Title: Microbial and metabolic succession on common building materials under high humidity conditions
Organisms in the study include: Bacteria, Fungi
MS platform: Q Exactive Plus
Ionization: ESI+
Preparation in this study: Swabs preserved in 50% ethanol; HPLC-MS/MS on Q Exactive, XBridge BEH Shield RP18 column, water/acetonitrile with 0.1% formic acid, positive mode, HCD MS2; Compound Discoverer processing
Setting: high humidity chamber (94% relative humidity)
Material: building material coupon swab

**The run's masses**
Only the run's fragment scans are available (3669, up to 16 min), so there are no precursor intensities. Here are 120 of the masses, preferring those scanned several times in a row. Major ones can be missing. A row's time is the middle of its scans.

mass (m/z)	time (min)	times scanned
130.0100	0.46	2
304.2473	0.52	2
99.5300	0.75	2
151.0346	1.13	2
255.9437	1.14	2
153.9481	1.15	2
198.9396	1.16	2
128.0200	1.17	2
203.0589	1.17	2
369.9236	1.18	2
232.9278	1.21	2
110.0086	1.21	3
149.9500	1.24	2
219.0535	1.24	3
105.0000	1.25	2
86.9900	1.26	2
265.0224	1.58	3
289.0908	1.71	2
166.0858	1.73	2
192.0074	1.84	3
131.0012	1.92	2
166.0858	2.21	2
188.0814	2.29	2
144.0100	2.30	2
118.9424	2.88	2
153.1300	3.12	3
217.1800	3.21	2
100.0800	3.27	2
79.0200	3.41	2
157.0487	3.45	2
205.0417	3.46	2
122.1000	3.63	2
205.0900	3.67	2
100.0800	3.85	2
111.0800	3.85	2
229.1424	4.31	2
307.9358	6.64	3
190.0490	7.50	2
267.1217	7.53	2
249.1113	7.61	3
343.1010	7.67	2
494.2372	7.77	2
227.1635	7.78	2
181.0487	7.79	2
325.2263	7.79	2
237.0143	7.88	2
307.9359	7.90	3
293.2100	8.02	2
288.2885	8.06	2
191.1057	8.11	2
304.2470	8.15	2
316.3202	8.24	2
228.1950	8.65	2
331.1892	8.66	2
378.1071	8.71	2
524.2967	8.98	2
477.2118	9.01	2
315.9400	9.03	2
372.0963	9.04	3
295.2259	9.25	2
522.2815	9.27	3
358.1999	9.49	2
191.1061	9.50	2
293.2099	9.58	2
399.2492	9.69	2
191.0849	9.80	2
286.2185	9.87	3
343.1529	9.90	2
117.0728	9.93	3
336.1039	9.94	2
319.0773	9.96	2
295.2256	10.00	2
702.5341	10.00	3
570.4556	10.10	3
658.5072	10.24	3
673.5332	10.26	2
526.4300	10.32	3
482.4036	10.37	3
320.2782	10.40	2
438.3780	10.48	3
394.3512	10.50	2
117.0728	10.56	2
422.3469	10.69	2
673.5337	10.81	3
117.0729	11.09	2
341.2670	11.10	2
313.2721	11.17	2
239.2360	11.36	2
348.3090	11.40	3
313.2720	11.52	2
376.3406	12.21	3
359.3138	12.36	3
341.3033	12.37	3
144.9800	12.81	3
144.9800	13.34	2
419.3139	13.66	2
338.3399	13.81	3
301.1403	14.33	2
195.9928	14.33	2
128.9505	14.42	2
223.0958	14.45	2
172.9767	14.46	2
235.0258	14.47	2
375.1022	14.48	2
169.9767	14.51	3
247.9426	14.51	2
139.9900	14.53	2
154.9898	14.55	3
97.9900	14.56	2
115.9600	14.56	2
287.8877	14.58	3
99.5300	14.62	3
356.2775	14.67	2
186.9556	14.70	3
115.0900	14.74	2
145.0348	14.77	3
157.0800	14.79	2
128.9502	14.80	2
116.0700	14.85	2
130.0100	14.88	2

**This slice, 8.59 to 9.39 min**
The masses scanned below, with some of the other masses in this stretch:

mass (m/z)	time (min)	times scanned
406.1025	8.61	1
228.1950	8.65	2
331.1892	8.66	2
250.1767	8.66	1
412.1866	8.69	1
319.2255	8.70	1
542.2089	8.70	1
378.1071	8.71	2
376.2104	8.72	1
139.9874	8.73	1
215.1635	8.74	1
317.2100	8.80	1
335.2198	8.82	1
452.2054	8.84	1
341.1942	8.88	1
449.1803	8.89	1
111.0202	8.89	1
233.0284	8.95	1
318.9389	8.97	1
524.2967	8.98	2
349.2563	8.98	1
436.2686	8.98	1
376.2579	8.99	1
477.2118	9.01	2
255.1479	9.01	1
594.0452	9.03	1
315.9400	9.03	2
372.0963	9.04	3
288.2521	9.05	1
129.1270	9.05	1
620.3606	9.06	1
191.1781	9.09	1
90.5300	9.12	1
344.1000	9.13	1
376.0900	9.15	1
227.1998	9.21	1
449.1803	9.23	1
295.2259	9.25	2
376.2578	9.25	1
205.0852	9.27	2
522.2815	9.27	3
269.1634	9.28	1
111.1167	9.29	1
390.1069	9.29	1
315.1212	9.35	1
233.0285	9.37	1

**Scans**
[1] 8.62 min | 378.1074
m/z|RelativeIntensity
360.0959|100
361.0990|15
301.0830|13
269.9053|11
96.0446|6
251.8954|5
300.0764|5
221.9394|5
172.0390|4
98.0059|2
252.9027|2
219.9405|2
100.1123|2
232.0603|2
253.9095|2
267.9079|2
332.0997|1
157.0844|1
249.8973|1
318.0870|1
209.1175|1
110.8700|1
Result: Ion C20H16N3O5+, likely [M+H]+ of C20H15N3O5; structure open. Estimated probability 0.93.

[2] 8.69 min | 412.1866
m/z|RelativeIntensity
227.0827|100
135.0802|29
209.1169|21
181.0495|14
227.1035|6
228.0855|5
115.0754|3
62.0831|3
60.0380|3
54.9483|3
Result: Likely CC(C)(c1ccc(OCC(O)CO)cc1)c1ccc(OCC(O)CCl)cc1 (C21H27ClO5, [M+NH4]+). Estimated probability 0.79. Class: Benzene and substituted derivatives.
Possible structures for C21H27ClO5 [M+NH4]+ (probability): 79% CC(C)(c1ccc(OCC(O)CO)cc1)c1ccc(OCC(O)CCl)cc1; 21% not listed

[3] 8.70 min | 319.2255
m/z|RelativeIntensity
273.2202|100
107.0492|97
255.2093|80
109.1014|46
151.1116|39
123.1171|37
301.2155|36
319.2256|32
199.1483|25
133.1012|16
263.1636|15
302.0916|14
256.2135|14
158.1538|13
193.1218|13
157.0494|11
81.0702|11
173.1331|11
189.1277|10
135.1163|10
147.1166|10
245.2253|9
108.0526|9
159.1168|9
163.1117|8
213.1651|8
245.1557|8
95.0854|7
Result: Assigned product ions: 273.2202 C19H29O+, 107.0492 C7H7O+. Ion formula C20H31O3+; adduct and structure open. Estimated probability 1.00.

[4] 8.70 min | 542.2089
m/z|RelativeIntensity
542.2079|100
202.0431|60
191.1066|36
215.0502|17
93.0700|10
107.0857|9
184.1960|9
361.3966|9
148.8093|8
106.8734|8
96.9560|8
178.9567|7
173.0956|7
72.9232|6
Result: Fragments with one fitting formula: 107.0857 C8H11+, 93.0700 C7H9+. No formula scored well. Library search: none.

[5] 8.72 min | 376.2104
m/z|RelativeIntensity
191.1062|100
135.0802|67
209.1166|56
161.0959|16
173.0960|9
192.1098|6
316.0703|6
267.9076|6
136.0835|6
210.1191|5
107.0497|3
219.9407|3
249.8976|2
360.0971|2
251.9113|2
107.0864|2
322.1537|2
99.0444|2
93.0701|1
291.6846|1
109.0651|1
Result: Assigned product ions: 209.1166 C12H17O3+, 191.1062 C12H15O2+, 173.0960 C12H13O+, 161.0959 C11H13O+, 135.0802 C9H11O+. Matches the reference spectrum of Bisphenol A (2,3-dihydroxypropyl) glycidyl ether. Formula C21H26O5, ion [M+NH4]+, structure CC(C)(c1ccc(OCC(O)CO)cc1)c1ccc(OCC2CO2)cc1.

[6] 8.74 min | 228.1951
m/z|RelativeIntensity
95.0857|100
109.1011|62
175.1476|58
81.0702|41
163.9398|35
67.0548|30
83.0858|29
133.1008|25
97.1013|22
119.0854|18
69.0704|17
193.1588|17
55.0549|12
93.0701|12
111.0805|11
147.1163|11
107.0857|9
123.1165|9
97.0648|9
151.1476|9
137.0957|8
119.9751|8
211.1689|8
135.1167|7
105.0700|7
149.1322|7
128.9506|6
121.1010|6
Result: Peaks explained: 109.1011 C8H13+, 95.0857 C7H11+. Ion formula C13H26NO2+; adduct and structure open. Estimated probability 1.00. Class: Fatty Acyls.

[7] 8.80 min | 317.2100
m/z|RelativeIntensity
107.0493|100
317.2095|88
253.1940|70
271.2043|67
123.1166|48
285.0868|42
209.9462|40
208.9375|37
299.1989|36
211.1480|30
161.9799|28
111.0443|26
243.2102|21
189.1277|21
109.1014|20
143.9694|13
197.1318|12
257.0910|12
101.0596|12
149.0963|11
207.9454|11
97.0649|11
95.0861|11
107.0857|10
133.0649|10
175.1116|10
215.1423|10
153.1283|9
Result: Assigned product ions: 253.1940 C19H25+, 107.0493 C7H7O+. Ion formula C20H29O3+; adduct and structure open. Estimated probability 1.00.

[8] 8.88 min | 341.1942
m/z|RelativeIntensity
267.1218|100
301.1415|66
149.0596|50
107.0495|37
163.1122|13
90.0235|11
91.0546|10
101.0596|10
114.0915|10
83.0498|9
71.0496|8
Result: Ion C18H29O6+, likely [M+H]+ of C18H28O6; structure open. Estimated probability 0.94. Class: Benzene and substituted derivatives.
Possible structures for C18H28O6 [M+H]+ (probability): 21% CC(C)(C)c1cc(CCC(=O)OCC(CO)(CO)CO)ccc1O (in silico); 79% not listed

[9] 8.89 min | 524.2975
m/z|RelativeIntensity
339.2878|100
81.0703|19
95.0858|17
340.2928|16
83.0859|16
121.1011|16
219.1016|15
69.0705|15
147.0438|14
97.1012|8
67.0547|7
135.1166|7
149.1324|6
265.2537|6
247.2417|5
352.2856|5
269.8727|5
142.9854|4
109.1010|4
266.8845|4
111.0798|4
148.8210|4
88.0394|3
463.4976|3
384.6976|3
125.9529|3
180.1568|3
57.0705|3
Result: Peaks explained: 339.2878 C21H39O3+, 81.0703 C6H9+. Ion formula C24H47NO9P+; adduct and structure open. Estimated probability 1.00. Class: Glycerophospholipids.

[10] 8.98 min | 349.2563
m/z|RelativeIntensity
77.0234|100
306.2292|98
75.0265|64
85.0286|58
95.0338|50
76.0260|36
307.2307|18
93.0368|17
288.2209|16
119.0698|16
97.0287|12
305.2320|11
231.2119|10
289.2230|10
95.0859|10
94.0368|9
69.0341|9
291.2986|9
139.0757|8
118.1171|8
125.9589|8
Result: Fragment formulas: 119.0698 C5H11O3+, 95.0338 C2H7O4+, 85.0286 C4H5O2+, 77.0234 C2H5O3+. Tentative composition C18H37O6+.

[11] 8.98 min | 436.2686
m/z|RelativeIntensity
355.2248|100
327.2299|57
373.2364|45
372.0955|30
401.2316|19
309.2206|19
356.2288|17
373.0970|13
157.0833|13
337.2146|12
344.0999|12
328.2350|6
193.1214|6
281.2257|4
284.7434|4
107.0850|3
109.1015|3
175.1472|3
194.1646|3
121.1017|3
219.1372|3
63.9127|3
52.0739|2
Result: Ion C24H38NO6+, likely [M+NH4]+ of C24H34O6; structure open. Estimated probability 0.94.
Possible structures for C24H34O6 [M+NH4]+ (probability): 41% CC(C)C1=CC23CCC4C(C)(C(=O)O)CCCC4(C)C2CC1C(C(=O)O)C3C(=O)O; 11% CC(C)C1=CC23CCC4C(C)(C(=O)O)CCCC4(C)C2CC1C(OC=O)C3C(=O)O; 7% CC(C)C12C=C3C(CC4C(C)(C(=O)O)CCCC4(C)C3CC1)C(C(=O)O)C2C(=O)O; 4% CC(C)C1=CC23CCC4C(C)(C(=O)O)CCCC4(C)C2CC1C(OC=O)C3OC=O; 3% O=C(O)C1(CCCCCc2cc(O)c(O)cc2CCCCCC2(C(=O)O)CC2)CC1; 34% not listed

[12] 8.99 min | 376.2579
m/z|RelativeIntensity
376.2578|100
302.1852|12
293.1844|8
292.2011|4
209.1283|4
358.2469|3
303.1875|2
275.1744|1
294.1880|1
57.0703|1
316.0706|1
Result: Ion formula C21H34N3O3+; adduct and structure open. Estimated probability 0.93. Class: Benzene and substituted derivatives.

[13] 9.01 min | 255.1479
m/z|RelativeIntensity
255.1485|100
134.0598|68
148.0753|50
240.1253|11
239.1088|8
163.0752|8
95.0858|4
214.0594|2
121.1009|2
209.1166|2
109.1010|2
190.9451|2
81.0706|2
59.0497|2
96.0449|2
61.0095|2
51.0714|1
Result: Tentative composition C16H19N2O+. Estimated probability 0.69.
Possible structures for C16H18N2O [M+H]+ (probability): 48% N,N-dimethyl-4-[4-(methylamino)benzoyl]aniline, CNc1ccc(C(=O)c2ccc(N(C)C)cc2)cc1; 52% not listed

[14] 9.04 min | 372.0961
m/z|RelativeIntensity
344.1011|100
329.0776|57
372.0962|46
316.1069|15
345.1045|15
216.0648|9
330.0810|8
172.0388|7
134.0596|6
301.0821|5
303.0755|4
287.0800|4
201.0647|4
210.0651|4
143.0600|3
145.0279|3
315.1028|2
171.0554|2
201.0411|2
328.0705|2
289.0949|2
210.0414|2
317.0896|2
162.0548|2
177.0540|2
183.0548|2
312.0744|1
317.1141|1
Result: Ion C21H14N3O4+, likely [M+H]+ of C21H13N3O4; structure open. Estimated probability 0.96.
Possible structures for C21H13N3O4 [M+H]+ (probability): 9% CN1C(=O)C2(c3ccccc31)c1c(c3ccccc3oc1=O)OC(=N)C2C#N; 7% Cc1cccc2c1NC(=O)C21C(C#N)=C(N)Oc2c1c(=O)oc1ccccc21; 84% not listed

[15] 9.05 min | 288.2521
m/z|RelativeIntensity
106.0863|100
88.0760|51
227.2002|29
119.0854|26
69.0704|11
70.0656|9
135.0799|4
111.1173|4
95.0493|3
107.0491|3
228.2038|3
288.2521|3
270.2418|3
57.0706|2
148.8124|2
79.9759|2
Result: Assigned product ions: 227.2002 C14H27O2+, 106.0863 C4H12NO2+, 88.0760 C4H10NO+, 70.0656 C4H8N+. [M+H]+, C16H33NO3, C(CO)N(CCO)C(=O)CCCCCCCCCCC, Lauryl diethanolamide [level 2] The spectrum does not place double bonds or branches. Class: Lipids and lipid-like molecules / Fatty Acyls.

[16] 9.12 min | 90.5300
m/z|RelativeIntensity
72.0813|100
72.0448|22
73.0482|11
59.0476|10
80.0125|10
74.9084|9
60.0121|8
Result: No formula scored well. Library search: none.

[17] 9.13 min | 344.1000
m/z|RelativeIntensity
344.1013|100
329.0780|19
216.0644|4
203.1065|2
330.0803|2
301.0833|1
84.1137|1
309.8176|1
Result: Tentative formulas, best first: C14H19ClN3O5+, score 0.10. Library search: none.

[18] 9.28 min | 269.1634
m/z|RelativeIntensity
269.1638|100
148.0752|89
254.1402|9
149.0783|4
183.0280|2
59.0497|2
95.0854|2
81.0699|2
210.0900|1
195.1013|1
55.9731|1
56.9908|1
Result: C17H20N2O, seen as [M+H]+; assigned to Michler`s ketone, CN(C)c1ccc(C(=O)c2ccc(N(C)C)cc2)cc1. Estimated probability 0.97. Class: Benzene and substituted derivatives.
Possible structures for C17H20N2O [M+H]+ (probability): 97% Michler`s ketone, CN(C)c1ccc(C(=O)c2ccc(N(C)C)cc2)cc1; 3% not listed

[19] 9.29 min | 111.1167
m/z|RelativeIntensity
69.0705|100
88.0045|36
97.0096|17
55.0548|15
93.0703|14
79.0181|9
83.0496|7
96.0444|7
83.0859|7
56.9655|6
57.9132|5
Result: Assigned product ions: 83.0859 C6H11+, 69.0705 C5H9+, 55.0548 C4H7+. Ion formula C8H15+; adduct and structure open. May be an in-source fragment. Estimated probability 1.00.

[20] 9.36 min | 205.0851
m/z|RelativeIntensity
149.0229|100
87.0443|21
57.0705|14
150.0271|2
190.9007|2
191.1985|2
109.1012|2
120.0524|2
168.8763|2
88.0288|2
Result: Ion formula C12H13O3+; adduct and structure open. Estimated probability 1.00.

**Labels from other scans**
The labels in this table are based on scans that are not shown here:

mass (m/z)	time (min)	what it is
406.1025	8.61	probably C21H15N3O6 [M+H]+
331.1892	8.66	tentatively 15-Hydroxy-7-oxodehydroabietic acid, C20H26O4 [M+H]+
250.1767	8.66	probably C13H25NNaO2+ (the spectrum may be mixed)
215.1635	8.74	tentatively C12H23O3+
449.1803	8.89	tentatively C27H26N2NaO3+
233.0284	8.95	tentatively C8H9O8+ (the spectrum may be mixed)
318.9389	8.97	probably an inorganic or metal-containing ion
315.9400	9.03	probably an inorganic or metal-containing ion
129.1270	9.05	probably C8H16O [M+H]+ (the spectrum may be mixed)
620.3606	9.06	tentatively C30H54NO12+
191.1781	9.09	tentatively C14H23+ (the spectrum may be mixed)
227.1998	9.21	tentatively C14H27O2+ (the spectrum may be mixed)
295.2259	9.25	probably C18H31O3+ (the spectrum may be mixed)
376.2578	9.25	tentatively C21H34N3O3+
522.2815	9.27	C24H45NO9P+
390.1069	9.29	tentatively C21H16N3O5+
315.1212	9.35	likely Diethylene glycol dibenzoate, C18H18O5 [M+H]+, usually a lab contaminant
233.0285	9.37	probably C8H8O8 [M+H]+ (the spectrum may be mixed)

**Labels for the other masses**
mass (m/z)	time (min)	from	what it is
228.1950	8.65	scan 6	C13H26NO2+
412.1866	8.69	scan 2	likely CC(C)(c1ccc(OCC(O)CO)cc1)c1ccc(OCC(O)CCl)cc1, C21H27ClO5 [M+NH4]+
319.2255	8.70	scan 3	C20H31O3+
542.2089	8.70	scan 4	unknown
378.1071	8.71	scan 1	probably C20H15N3O5 [M+H]+
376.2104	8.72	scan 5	putatively Bisphenol A (2,3-dihydroxypropyl) glycidyl ether, C21H26O5 [M+NH4]+, usually a lab contaminant
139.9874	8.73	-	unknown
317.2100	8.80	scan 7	C20H29O3+
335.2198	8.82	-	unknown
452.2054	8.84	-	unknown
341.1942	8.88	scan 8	probably C18H28O6 [M+H]+
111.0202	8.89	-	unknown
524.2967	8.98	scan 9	C24H47NO9P+
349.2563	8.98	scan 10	tentatively C18H37O6+
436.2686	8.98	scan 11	probably C24H34O6 [M+NH4]+
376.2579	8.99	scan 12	C21H34N3O3+
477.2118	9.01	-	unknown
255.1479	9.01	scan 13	tentatively C16H19N2O+
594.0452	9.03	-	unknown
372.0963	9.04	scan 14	probably C21H13N3O4 [M+H]+
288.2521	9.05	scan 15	putatively Lauryl diethanolamide or an isomer, C16H33NO3 [M+H]+, usually a lab contaminant
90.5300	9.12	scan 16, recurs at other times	unknown (perhaps background, or a peak's tail)
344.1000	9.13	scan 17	unknown
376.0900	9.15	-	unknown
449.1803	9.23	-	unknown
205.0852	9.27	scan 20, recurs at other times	C12H13O3+ (perhaps background, or a peak's tail)
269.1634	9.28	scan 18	Michler`s ketone, C17H20N2O [M+H]+, usually a lab contaminant
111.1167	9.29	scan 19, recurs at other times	C8H15+ (perhaps background, or a peak's tail)